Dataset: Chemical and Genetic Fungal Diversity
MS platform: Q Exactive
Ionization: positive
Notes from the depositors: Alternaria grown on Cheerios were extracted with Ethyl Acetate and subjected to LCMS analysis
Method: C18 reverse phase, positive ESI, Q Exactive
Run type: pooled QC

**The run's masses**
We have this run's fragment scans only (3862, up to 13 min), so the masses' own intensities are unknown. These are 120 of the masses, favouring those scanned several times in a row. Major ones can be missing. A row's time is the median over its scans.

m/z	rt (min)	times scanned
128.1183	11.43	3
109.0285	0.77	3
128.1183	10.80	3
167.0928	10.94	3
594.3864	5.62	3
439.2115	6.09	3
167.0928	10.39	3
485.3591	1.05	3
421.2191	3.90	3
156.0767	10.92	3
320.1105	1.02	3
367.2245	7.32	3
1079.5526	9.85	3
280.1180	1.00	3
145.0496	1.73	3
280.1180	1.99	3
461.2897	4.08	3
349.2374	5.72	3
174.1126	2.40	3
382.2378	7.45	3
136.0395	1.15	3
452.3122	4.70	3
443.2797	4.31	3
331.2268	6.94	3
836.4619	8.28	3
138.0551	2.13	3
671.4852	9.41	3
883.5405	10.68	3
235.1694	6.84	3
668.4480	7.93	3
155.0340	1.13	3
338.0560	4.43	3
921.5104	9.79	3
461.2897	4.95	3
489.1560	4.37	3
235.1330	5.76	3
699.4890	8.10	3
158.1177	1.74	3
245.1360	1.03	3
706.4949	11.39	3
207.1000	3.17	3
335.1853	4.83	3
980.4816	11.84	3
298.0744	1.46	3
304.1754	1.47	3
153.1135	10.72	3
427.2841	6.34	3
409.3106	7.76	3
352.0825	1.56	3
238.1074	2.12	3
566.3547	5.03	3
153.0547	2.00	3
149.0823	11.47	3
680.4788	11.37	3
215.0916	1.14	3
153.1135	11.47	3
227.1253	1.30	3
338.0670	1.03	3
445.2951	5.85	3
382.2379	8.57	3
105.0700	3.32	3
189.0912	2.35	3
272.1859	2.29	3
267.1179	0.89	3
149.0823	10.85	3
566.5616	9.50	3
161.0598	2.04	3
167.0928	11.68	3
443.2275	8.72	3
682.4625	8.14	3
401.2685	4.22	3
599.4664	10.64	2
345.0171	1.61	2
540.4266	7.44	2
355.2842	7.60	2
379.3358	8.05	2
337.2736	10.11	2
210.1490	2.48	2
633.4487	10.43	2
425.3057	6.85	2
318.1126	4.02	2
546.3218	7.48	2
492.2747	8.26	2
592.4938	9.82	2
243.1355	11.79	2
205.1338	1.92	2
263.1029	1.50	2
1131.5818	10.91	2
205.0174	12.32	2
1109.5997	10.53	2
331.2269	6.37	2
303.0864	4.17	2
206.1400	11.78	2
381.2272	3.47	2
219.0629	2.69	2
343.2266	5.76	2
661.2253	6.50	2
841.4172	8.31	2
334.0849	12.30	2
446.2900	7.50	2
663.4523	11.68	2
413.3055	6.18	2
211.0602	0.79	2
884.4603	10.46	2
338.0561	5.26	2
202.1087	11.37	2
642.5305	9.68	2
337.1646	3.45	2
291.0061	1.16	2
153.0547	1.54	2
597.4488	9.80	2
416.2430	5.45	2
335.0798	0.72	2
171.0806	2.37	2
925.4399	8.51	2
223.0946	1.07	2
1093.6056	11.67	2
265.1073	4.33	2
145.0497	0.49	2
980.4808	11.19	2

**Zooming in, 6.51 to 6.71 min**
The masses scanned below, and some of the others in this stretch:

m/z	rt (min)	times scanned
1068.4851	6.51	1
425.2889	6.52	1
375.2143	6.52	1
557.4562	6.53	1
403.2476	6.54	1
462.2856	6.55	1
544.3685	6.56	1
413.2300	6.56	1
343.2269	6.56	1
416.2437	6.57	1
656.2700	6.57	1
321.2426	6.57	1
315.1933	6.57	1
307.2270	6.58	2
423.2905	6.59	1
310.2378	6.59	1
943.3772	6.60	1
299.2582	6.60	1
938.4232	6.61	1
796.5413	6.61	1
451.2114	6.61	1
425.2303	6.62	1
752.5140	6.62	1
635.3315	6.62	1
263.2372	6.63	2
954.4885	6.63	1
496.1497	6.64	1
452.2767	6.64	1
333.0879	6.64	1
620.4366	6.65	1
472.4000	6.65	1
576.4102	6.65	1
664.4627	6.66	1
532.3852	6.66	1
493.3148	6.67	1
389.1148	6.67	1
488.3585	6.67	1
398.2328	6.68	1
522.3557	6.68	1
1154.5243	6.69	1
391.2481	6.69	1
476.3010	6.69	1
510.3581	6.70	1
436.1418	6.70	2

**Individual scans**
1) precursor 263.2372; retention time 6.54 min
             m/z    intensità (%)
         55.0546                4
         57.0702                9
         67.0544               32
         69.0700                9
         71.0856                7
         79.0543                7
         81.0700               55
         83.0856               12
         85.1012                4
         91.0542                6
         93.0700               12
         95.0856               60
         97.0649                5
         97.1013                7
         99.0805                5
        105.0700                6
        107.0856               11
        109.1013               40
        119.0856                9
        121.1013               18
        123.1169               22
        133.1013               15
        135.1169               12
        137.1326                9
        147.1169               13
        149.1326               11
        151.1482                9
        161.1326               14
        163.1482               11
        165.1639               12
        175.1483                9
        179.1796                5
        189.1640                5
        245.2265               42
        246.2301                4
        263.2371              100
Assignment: The ion is C18H31O+. Class: Fatty Acyls.
Annotated peaks:
  55.0546 = C4H7+
  57.0702 = C4H9+
  67.0544 = C5H7+
  69.0700 = C5H9+
  71.0856 = C5H11+
  79.0543 = C6H7+
  81.0700 = C6H9+
  83.0856 = C6H11+
  85.1012 = C6H13+
  91.0542 = C7H7+
  93.0700 = C7H9+
  95.0856 = C7H11+
  97.0649 = C6H9O+
  97.1013 = C7H13+
  99.0805 = C6H11O+
  105.0700 = C8H9+
  107.0856 = C8H11+
  109.1013 = C8H13+
  119.0856 = C9H11+
  121.1013 = C9H13+
  123.1169 = C9H15+
  133.1013 = C10H13+
  135.1169 = C10H15+
  137.1326 = C10H17+
  147.1169 = C11H15+
  149.1326 = C11H17+
  151.1482 = C11H19+
  161.1326 = C12H17+
  163.1482 = C12H19+
  165.1639 = C12H21+
  175.1483 = C13H19+
  179.1796 = C13H23+
  189.1640 = C14H21+
  245.2265 = C18H29+
  263.2371 = C18H31O+ (precursor)

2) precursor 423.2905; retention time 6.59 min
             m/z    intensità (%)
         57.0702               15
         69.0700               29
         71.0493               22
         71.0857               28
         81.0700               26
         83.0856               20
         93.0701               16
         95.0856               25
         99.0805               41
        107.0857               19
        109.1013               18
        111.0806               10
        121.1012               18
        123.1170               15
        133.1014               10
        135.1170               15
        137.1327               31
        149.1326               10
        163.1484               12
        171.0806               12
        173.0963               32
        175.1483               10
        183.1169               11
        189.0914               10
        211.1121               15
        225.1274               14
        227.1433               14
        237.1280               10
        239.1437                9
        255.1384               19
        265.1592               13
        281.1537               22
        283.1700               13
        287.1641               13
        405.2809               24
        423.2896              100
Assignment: The ion is C28H39O3+.
Annotated peaks:
  57.0702 = C4H9+
  69.0700 = C5H9+
  71.0493 = C4H7O+
  71.0857 = C5H11+
  81.0700 = C6H9+
  83.0856 = C6H11+
  93.0701 = C7H9+
  95.0856 = C7H11+
  99.0805 = C6H11O+
  107.0857 = C8H11+
  109.1013 = C8H13+
  111.0806 = C7H11O+
  121.1012 = C9H13+
  123.1170 = C9H15+
  133.1014 = C10H13+
  135.1170 = C10H15+
  137.1327 = C10H17+
  149.1326 = C11H17+
  163.1484 = C12H19+
  171.0806 = C12H11O+
  173.0963 = C12H13O+
  175.1483 = C13H19+
  183.1169 = C14H15+
  189.0914 = C12H13O2+
  211.1121 = C15H15O+
  225.1274 = C16H17O+
  227.1433 = C16H19O+
  237.1280 = C17H17O+
  239.1437 = C17H19O+
  255.1384 = C17H19O2+
  265.1592 = C19H21O+
  281.1537 = C19H21O2+
  283.1700 = C19H23O2+
  287.1641 = C18H23O3+
  423.2896 = C28H39O3+ (precursor)

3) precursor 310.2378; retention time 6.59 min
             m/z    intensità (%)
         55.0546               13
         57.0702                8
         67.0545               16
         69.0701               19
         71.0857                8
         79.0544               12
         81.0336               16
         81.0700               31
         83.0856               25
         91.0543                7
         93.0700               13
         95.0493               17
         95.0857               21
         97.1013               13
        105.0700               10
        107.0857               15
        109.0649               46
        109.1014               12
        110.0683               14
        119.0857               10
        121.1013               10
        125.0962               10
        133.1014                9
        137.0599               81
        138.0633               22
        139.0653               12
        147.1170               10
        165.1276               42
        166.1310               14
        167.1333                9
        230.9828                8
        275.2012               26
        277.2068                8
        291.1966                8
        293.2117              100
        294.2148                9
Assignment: The ion is C18H32NO3+.
Annotated peaks:
  55.0546 = C4H7+
  57.0702 = C4H9+
  67.0545 = C5H7+
  69.0701 = C5H9+
  71.0857 = C5H11+
  79.0544 = C6H7+
  81.0336 = C5H5O+
  81.0700 = C6H9+
  83.0856 = C6H11+
  91.0543 = C7H7+
  93.0700 = C7H9+
  95.0493 = C6H7O+
  95.0857 = C7H11+
  97.1013 = C7H13+
  105.0700 = C8H9+
  107.0857 = C8H11+
  109.0649 = C7H9O+
  109.1014 = C8H13+
  119.0857 = C9H11+
  121.1013 = C9H13+
  125.0962 = C8H13O+
  133.1014 = C10H13+
  137.0599 = C8H9O2+
  147.1170 = C11H15+
  165.1276 = C11H17O+
  275.2012 = C18H27O2+
  293.2117 = C18H29O3+

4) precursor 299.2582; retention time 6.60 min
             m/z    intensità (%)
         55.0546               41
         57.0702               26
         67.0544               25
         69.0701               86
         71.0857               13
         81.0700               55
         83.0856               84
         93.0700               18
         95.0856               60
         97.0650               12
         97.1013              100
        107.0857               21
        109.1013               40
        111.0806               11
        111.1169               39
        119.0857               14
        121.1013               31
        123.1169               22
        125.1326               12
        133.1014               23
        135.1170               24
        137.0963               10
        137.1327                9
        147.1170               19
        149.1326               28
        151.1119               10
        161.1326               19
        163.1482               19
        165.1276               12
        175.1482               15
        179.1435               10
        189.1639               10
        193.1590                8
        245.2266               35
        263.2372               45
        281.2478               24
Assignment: The ion is C18H35O3+.
Annotated peaks:
  55.0546 = C4H7+
  57.0702 = C4H9+
  67.0544 = C5H7+
  69.0701 = C5H9+
  71.0857 = C5H11+
  81.0700 = C6H9+
  83.0856 = C6H11+
  93.0700 = C7H9+
  95.0856 = C7H11+
  97.0650 = C6H9O+
  97.1013 = C7H13+
  107.0857 = C8H11+
  109.1013 = C8H13+
  111.0806 = C7H11O+
  111.1169 = C8H15+
  119.0857 = C9H11+
  121.1013 = C9H13+
  123.1169 = C9H15+
  125.1326 = C9H17+
  133.1014 = C10H13+
  135.1170 = C10H15+
  137.0963 = C9H13O+
  137.1327 = C10H17+
  147.1170 = C11H15+
  149.1326 = C11H17+
  151.1119 = C10H15O+
  161.1326 = C12H17+
  163.1482 = C12H19+
  245.2266 = C18H29+
  263.2372 = C18H31O+
  281.2478 = C18H33O2+

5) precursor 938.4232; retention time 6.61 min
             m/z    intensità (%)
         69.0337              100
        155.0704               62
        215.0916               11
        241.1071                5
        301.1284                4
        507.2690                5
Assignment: C42H68NO22+; most likely C42H64O22 as [M+NH4]+. No structure assigned. Class: Carboxylic acids and derivatives.
Possible structures for C42H64O22 [M+NH4]+ (probability):
  CC(=O)OC(C)CC(=O)OC(C)CC(=O)OC(C)CC(=O)OC(C)CC(=O)OC(C)CC(=O)OC(C)CC(=O)OC(C)CC(=O)OC(C)CC(=O)OC(C)CC(=O)OC(C)CC(=O)O (in silico) (0.22)
  other (0.78)
Annotated peaks:
  69.0337 = C4H5O+
  155.0704 = C8H11O3+
  215.0916 = C10H15O5+
  241.1071 = C12H17O5+
  301.1284 = C14H21O7+
  507.2690 = C38H35O+

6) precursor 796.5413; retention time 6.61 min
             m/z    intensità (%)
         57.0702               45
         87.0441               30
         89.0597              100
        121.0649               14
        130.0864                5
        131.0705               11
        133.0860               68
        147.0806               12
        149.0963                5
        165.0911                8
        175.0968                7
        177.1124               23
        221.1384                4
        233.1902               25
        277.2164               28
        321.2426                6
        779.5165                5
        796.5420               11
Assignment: C40H78NO14+; most likely C40H74O14 as [M+NH4]+. No structure assigned. Class: Benzene and substituted derivatives.
Possible structures for C40H74O14 [M+NH4]+ (probability):
  Triton X-100.13, CC(C)(C)CC(C)(C)c1ccc(OCCOCCOCCOCCOCCOCCOCCOCCOCCOCCOCCOCCOCCO)cc1 (0.48)
  CCCCCCCCc1ccc(OCCOCCOCCOCCOCCOCCOCCOCCOCCOCCOCCOCCOCCO)cc1 (0.15)
  other (0.37)
Annotated peaks:
  57.0702 = C4H9+
  87.0441 = C4H7O2+
  89.0597 = C4H9O2+
  121.0649 = C8H9O+
  131.0705 = C6H11O3+
  133.0860 = C6H13O3+
  147.0806 = C10H11O+
  149.0963 = C10H13O+
  165.0911 = C10H13O2+
  175.0968 = C8H15O4+
  177.1124 = C8H17O4+
  221.1384 = C10H21O5+
  233.1902 = C16H25O+
  277.2164 = C18H29O2+
  321.2426 = C20H33O3+
  779.5165 = C40H75O14+
  796.5420 = C40H78NO14+ (precursor)

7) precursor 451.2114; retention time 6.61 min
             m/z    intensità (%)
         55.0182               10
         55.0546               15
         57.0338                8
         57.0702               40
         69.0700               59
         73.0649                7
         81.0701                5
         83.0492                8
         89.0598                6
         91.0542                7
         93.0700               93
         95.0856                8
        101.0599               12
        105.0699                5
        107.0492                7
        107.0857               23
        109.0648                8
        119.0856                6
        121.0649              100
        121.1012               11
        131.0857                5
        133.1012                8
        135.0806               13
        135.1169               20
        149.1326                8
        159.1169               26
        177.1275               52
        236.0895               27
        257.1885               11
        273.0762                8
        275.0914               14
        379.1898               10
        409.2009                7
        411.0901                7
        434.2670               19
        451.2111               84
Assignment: The ion is C27H31O6+.
Annotated peaks:
  55.0182 = C3H3O+
  55.0546 = C4H7+
  57.0338 = C3H5O+
  57.0702 = C4H9+
  69.0700 = C5H9+
  73.0649 = C4H9O+
  81.0701 = C6H9+
  83.0492 = C5H7O+
  91.0542 = C7H7+
  93.0700 = C7H9+
  95.0856 = C7H11+
  101.0599 = C5H9O2+
  105.0699 = C8H9+
  107.0492 = C7H7O+
  107.0857 = C8H11+
  109.0648 = C7H9O+
  119.0856 = C9H11+
  121.0649 = C8H9O+
  121.1012 = C9H13+
  131.0857 = C10H11+
  133.1012 = C10H13+
  135.0806 = C9H11O+
  135.1169 = C10H15+
  149.1326 = C11H17+
  159.1169 = C12H15+
  177.1275 = C12H17O+
  273.0762 = C15H13O5+
  275.0914 = C15H15O5+
  379.1898 = C24H27O4+
  409.2009 = C25H29O5+
  451.2111 = C27H31O6+ (precursor)

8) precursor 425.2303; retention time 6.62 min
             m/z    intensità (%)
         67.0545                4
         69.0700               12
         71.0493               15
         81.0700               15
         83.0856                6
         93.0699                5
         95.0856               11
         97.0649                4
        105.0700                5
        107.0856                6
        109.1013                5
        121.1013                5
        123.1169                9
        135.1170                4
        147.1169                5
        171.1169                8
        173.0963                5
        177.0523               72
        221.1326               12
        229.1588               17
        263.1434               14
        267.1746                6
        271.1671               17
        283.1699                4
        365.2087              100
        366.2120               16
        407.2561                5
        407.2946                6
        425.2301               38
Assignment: C24H34NaO5+; most likely C24H34O5 as [M+Na]+. No structure assigned.
Annotated peaks:
  67.0545 = C5H7+
  69.0700 = C5H9+
  71.0493 = C4H7O+
  81.0700 = C6H9+
  83.0856 = C6H11+
  93.0699 = C7H9+
  95.0856 = C7H11+
  97.0649 = C6H9O+
  105.0700 = C8H9+
  107.0856 = C8H11+
  109.1013 = C8H13+
  121.1013 = C9H13+
  123.1169 = C9H15+
  135.1170 = C10H15+
  147.1169 = C11H15+
  171.1169 = C13H15+
  173.0963 = C12H13O+
  177.0523 = C8H10NaO3+
  221.1326 = C17H17+
  229.1588 = C16H21O+
  267.1746 = C19H23O+
  271.1671 = C16H24NaO2+
  283.1699 = C19H23O2+
  365.2087 = C22H30NaO3+
  425.2301 = C24H34NaO5+ (precursor)

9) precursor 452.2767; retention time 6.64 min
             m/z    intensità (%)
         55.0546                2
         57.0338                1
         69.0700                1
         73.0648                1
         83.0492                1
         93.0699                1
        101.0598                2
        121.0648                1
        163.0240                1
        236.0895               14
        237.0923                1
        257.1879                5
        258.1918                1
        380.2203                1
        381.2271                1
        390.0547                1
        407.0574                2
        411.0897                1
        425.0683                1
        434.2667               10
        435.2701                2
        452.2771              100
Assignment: [M+Na]+ of C26H39NO4; a weak lead is Antibiotic PF 1052, CCC(C)C1C(=O)C(=C(O)C2C3C(C)CC(C)CC3C=CC2C2(C)OC2C)C(=O)N1C or something close to it.
Annotated peaks:
  55.0546 = C4H7+
  57.0338 = C3H5O+
  69.0700 = C5H9+
  73.0648 = C4H9O+
  83.0492 = C5H7O+
  93.0699 = C7H9+
  101.0598 = C5H9O2+
  121.0648 = C8H9O+
  236.0895 = C10H15NNaO4+
  257.1879 = C16H26NaO+
  380.2203 = C22H31NNaO3+
  434.2667 = C26H37NNaO3+
  452.2771 = C26H39NNaO4+ (precursor)

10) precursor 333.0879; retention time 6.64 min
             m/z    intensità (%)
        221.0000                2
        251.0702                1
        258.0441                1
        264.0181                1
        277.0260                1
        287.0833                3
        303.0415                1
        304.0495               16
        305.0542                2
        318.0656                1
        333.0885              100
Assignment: Reads as metal adduct ion.

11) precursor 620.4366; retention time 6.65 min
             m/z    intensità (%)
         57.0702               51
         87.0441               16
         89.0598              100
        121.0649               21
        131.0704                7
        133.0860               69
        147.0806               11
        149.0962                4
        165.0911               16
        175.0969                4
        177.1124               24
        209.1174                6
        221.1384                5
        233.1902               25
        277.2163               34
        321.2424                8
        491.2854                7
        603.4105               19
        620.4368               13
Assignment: Level 3: related to the [M+NH4]+ ion of Nonoxynol-9, CCCCCCCCCc1ccc(OCCOCCOCCOCCOCCOCCOCCOCCOCCO)cc1, with -CH2 (-14.0157 Da). So [M+NH4]+ of C32H58O10. Suggests one CH2 fewer (demethylated form or lower homolog). The formula is firmer than the structure.
Annotated peaks:
  57.0702 = C4H9+
  87.0441 = C4H7O2+
  89.0598 = C4H9O2+
  121.0649 = C8H9O+
  131.0704 = C6H11O3+
  133.0860 = C6H13O3+
  147.0806 = C10H11O+
  149.0962 = C10H13O+
  165.0911 = C10H13O2+
  175.0969 = C8H15O4+
  177.1124 = C8H17O4+
  209.1174 = C12H17O3+
  221.1384 = C10H21O5+
  233.1902 = C16H25O+
  277.2163 = C18H29O2+
  321.2424 = C20H33O3+
  491.2854 = C24H43O10+
  603.4105 = C32H59O10+
  620.4368 = C32H62NO10+ (precursor)

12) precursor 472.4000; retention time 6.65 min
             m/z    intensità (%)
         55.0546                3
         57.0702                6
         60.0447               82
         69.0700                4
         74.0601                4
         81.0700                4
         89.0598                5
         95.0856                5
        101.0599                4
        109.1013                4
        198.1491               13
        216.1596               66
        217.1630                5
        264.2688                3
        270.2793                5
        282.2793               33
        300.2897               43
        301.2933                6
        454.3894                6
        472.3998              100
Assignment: Tentatively the lipid Cer 27:1;O4 (C27H53NO5, [M+H]+).
Annotated peaks:
  55.0546 = C4H7+
  57.0702 = C4H9+
  60.0447 = C2H6NO+
  69.0700 = C5H9+
  74.0601 = C3H8NO+
  81.0700 = C6H9+
  95.0856 = C7H11+
  101.0599 = C5H9O2+
  109.1013 = C8H13+
  198.1491 = C11H20NO2+
  216.1596 = C11H22NO3+
  264.2688 = C18H34N+
  270.2793 = C17H36NO+
  282.2793 = C18H36NO+
  300.2897 = C18H38NO2+
  454.3894 = C27H52NO4+
  472.3998 = C27H54NO5+ (precursor)

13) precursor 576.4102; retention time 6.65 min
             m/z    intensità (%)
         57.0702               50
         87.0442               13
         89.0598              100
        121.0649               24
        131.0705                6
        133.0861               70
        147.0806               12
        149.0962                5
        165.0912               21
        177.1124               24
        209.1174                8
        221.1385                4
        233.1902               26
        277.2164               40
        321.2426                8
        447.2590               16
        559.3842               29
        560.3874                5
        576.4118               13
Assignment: Tentatively Anapoe-X-114, CC(C)(C)CC(C)(C)c1ccc(OCCOCCOCCOCCOCCOCCOCCOCCO)cc1 (C30H54O9, [M+NH4]+).
Possible structures for C30H54O9 [M+NH4]+ (probability):
  Anapoe-X-114, CC(C)(C)CC(C)(C)c1ccc(OCCOCCOCCOCCOCCOCCOCCOCCO)cc1 (0.54)
  CCCCCCCCc1ccc(OCCOCCOCCOCCOCCOCCOCCOCCO)cc1 (0.11)
  other (0.35)
Annotated peaks:
  57.0702 = C4H9+
  87.0442 = C4H7O2+
  89.0598 = C4H9O2+
  121.0649 = C8H9O+
  131.0705 = C6H11O3+
  133.0861 = C6H13O3+
  147.0806 = C10H11O+
  149.0962 = C10H13O+
  165.0912 = C10H13O2+
  177.1124 = C8H17O4+
  209.1174 = C12H17O3+
  221.1385 = C10H21O5+
  233.1902 = C16H25O+
  277.2164 = C18H29O2+
  447.2590 = C22H39O9+
  559.3842 = C30H55O9+
  576.4118 = C30H58NO9+ (precursor)

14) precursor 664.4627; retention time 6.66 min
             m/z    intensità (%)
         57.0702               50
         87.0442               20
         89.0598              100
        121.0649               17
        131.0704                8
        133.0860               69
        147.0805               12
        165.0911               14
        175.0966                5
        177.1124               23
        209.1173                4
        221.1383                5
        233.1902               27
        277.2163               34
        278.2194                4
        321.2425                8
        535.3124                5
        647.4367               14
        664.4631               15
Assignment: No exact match. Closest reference: Nonoxynol-9, CCCCCCCCCc1ccc(OCCOCCOCCOCCOCCOCCOCCOCCOCCO)cc1 ([M+NH4]+ 634.4525), shifted by +30.0106 (+CH2O). So [M+NH4]+ of C34H62O11. Treat the relationship as a lead only.
Annotated peaks:
  57.0702 = C4H9+
  87.0442 = C4H7O2+
  89.0598 = C4H9O2+
  121.0649 = C8H9O+
  131.0704 = C6H11O3+
  133.0860 = C6H13O3+
  147.0805 = C10H11O+
  165.0911 = C10H13O2+
  175.0966 = C8H15O4+
  177.1124 = C8H17O4+
  209.1173 = C12H17O3+
  221.1383 = C10H21O5+
  277.2163 = C18H29O2+
  321.2425 = C20H33O3+
  647.4367 = C34H63O11+
  664.4631 = C34H66NO11+ (precursor)

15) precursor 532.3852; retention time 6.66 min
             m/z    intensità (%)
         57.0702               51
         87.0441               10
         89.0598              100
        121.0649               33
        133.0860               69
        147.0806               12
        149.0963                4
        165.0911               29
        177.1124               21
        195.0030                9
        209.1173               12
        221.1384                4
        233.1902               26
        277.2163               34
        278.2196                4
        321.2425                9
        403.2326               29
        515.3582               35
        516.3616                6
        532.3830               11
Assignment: [M+NH4]+ of C28H50O8, probably CC(C)(C)CC(C)(C)c1ccc(OCCOCCOCCOCCOCCOCCOCCO)cc1. Class: Benzene and substituted derivatives.
Possible structures for C28H50O8 [M+NH4]+ (probability):
  CC(C)(C)CC(C)(C)c1ccc(OCCOCCOCCOCCOCCOCCOCCO)cc1 (0.74)
  other (0.26)
Annotated peaks:
  57.0702 = C4H9+ (*C(C)(C)C)
  87.0441 = C4H7O2+
  121.0649 = C8H9O+
  147.0806 = C10H11O+
  149.0963 = C10H13O+
  165.0911 = C10H13O2+
  209.1173 = C12H17O3+
  233.1902 = C16H25O+ (*CCOc1ccc(C(C)(C)CC(C)(C)C)cc1)
  277.2163 = C18H29O2+ (*CCOCCOc1ccc(C(C)(C)CC(C)(C)C)cc1)
  403.2326 = C20H35O8+ (*c1ccc(OCCOCCOCCOCCOCCOCCOCCO)cc1)
  515.3582 = C28H51O8+
  532.3830 = C28H54NO8+ (precursor)

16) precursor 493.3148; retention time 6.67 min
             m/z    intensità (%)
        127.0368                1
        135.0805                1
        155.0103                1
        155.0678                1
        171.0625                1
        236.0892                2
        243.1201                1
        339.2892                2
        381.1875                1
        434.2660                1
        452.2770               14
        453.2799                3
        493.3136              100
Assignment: Ion formula probably C26H46NaO7+.

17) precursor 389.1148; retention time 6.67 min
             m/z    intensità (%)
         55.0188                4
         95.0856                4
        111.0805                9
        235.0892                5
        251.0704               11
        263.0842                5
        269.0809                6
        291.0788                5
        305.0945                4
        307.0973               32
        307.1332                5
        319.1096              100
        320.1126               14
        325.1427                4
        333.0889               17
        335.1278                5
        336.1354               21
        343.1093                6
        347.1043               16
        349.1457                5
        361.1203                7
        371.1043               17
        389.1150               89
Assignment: C21H22ClO5+; most likely C21H21ClO5 as [M+H]+. No structure assigned.
Annotated peaks:
  55.0188 = C3H3O+
  95.0856 = C7H11+
  111.0805 = C7H11O+
  235.0892 = C14H16ClO+
  251.0704 = C16H11O3+
  263.0842 = C15H16ClO2+
  269.0809 = C16H13O4+
  291.0788 = C16H16ClO3+
  305.0945 = C17H18ClO3+
  307.0973 = C19H15O4+
  307.1332 = C20H19O3+
  319.1096 = C18H20ClO3+
  325.1427 = C20H21O4+
  333.0889 = C18H18ClO4+
  335.1278 = C21H19O4+
  336.1354 = C21H20O4+•
  343.1093 = C20H20ClO3+
  347.1043 = C19H20ClO4+
  361.1203 = C20H22ClO4+
  371.1043 = C21H20ClO4+
  389.1150 = C21H22ClO5+ (precursor)

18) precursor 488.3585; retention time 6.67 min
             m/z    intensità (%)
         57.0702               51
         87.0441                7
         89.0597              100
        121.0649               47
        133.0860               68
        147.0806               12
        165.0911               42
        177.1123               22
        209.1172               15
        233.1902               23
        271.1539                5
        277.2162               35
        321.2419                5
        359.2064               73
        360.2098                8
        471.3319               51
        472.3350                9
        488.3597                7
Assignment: [M+NH4]+ of C26H46O7, probably CC(C)(C)CC(C)(C)c1ccc(OCCOCCOCCOCCOCCOCCO)cc1. Class: Benzene and substituted derivatives.
Possible structures for C26H46O7 [M+NH4]+ (probability):
  CC(C)(C)CC(C)(C)c1ccc(OCCOCCOCCOCCOCCOCCO)cc1 (0.78)
  other (0.22)
Annotated peaks:
  57.0702 = C4H9+ (*C(C)(C)C)
  87.0441 = C4H7O2+
  121.0649 = C8H9O+
  147.0806 = C10H11O+
  165.0911 = C10H13O2+
  209.1172 = C12H17O3+
  233.1902 = C16H25O+ (*CCOc1ccc(C(C)(C)CC(C)(C)C)cc1)
  271.1539 = C14H23O5+
  359.2064 = C18H31O7+ (*c1ccc(OCCOCCOCCOCCOCCOCCO)cc1)
  471.3319 = C26H47O7+
  488.3597 = C26H50NO7+ (precursor)

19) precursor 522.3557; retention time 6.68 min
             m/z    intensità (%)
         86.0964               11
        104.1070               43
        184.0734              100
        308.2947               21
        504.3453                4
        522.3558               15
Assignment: [M+H]+ of LPC 18:1, C26H52NO7P (rule-based lipid annotation). Double-bond position and branching are not determined.
Annotated peaks:
  86.0964 = C5H12N+
  104.1070 = C5H14NO+
  184.0734 = C5H15NO4P+
  308.2947 = C20H38NO+
  504.3453 = C26H51NO6P+
  522.3558 = C26H53NO7P+ (precursor)

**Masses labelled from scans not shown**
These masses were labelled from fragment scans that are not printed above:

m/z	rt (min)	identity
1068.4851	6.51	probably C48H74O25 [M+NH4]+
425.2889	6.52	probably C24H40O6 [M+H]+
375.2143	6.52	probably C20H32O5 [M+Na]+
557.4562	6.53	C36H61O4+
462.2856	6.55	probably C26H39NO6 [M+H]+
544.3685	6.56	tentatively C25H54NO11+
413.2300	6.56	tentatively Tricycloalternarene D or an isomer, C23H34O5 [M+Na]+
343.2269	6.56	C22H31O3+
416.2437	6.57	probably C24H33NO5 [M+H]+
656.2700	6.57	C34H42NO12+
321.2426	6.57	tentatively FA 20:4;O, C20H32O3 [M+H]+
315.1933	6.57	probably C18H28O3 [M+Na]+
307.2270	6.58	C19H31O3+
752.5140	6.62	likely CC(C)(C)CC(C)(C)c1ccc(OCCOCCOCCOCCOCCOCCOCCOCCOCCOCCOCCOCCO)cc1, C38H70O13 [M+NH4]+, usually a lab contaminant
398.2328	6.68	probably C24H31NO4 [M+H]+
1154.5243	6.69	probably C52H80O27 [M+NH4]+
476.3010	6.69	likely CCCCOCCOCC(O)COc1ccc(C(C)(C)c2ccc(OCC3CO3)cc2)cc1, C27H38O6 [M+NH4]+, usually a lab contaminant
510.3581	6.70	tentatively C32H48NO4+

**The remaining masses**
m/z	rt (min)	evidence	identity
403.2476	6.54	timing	probably [M+H]+ of the molecule that gives 425.2303 (C24H34O5)
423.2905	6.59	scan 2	C28H39O3+
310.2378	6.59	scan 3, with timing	probably [M+NH4]+ of the molecule that gives 315.1933 (C18H28O3)
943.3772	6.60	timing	probably [M+Na]+ of the molecule that gives 938.4232 (C42H64O22)
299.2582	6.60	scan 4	C18H35O3+
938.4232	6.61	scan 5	probably C42H64O22 [M+NH4]+
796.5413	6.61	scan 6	probably C40H74O14 [M+NH4]+
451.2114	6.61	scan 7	C27H31O6+
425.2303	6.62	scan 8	probably C24H34O5 [M+Na]+
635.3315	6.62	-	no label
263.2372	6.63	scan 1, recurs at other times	C18H31O+ (perhaps background, or a peak's tail)
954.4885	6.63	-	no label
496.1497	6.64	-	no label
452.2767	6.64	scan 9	tentatively Antibiotic PF 1052 or an isomer, C26H39NO4 [M+Na]+
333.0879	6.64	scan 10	probably a metal adduct ion
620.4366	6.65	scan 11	probably C32H58O10 [M+NH4]+
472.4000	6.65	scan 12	tentatively Cer 27:1;O4, C27H53NO5 [M+H]+
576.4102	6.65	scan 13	tentatively Anapoe-X-114, C30H54O9 [M+NH4]+, usually a lab contaminant
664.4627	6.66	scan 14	probably C34H62O11 [M+NH4]+
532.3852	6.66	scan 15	likely CC(C)(C)CC(C)(C)c1ccc(OCCOCCOCCOCCOCCOCCOCCO)cc1, C28H50O8 [M+NH4]+, usually a lab contaminant
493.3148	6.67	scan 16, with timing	probably [M+Na]+ of the molecule that gives 488.3585 (C26H46O7), usually a lab contaminant
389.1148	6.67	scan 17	probably C21H21ClO5 [M+H]+
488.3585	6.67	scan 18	likely CC(C)(C)CC(C)(C)c1ccc(OCCOCCOCCOCCOCCOCCO)cc1, C26H46O7 [M+NH4]+, usually a lab contaminant
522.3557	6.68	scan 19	LPC 18:1, C26H52NO7P [M+H]+
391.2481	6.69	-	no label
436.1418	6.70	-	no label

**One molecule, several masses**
- At 6.57 min, 2 masses probably come from one molecule, C18H28O3: 315.1933 [M+Na]+ and 310.2378 [M+NH4]+.
- At 6.61 min, 2 masses probably come from one molecule, C42H64O22: 938.4232 [M+NH4]+ and 943.3772 [M+Na]+.
- At 6.62 min, 2 masses probably come from one molecule, C24H34O5: 425.2303 [M+Na]+ and 403.2476 [M+H]+.
- At 6.67 min, 2 masses probably come from one molecule, likely CC(C)(C)CC(C)(C)c1ccc(OCCOCCOCCOCCOCCOCCO)cc1 (C26H46O7), usually a lab contaminant: 488.3585 [M+NH4]+ and 493.3148 [M+Na]+.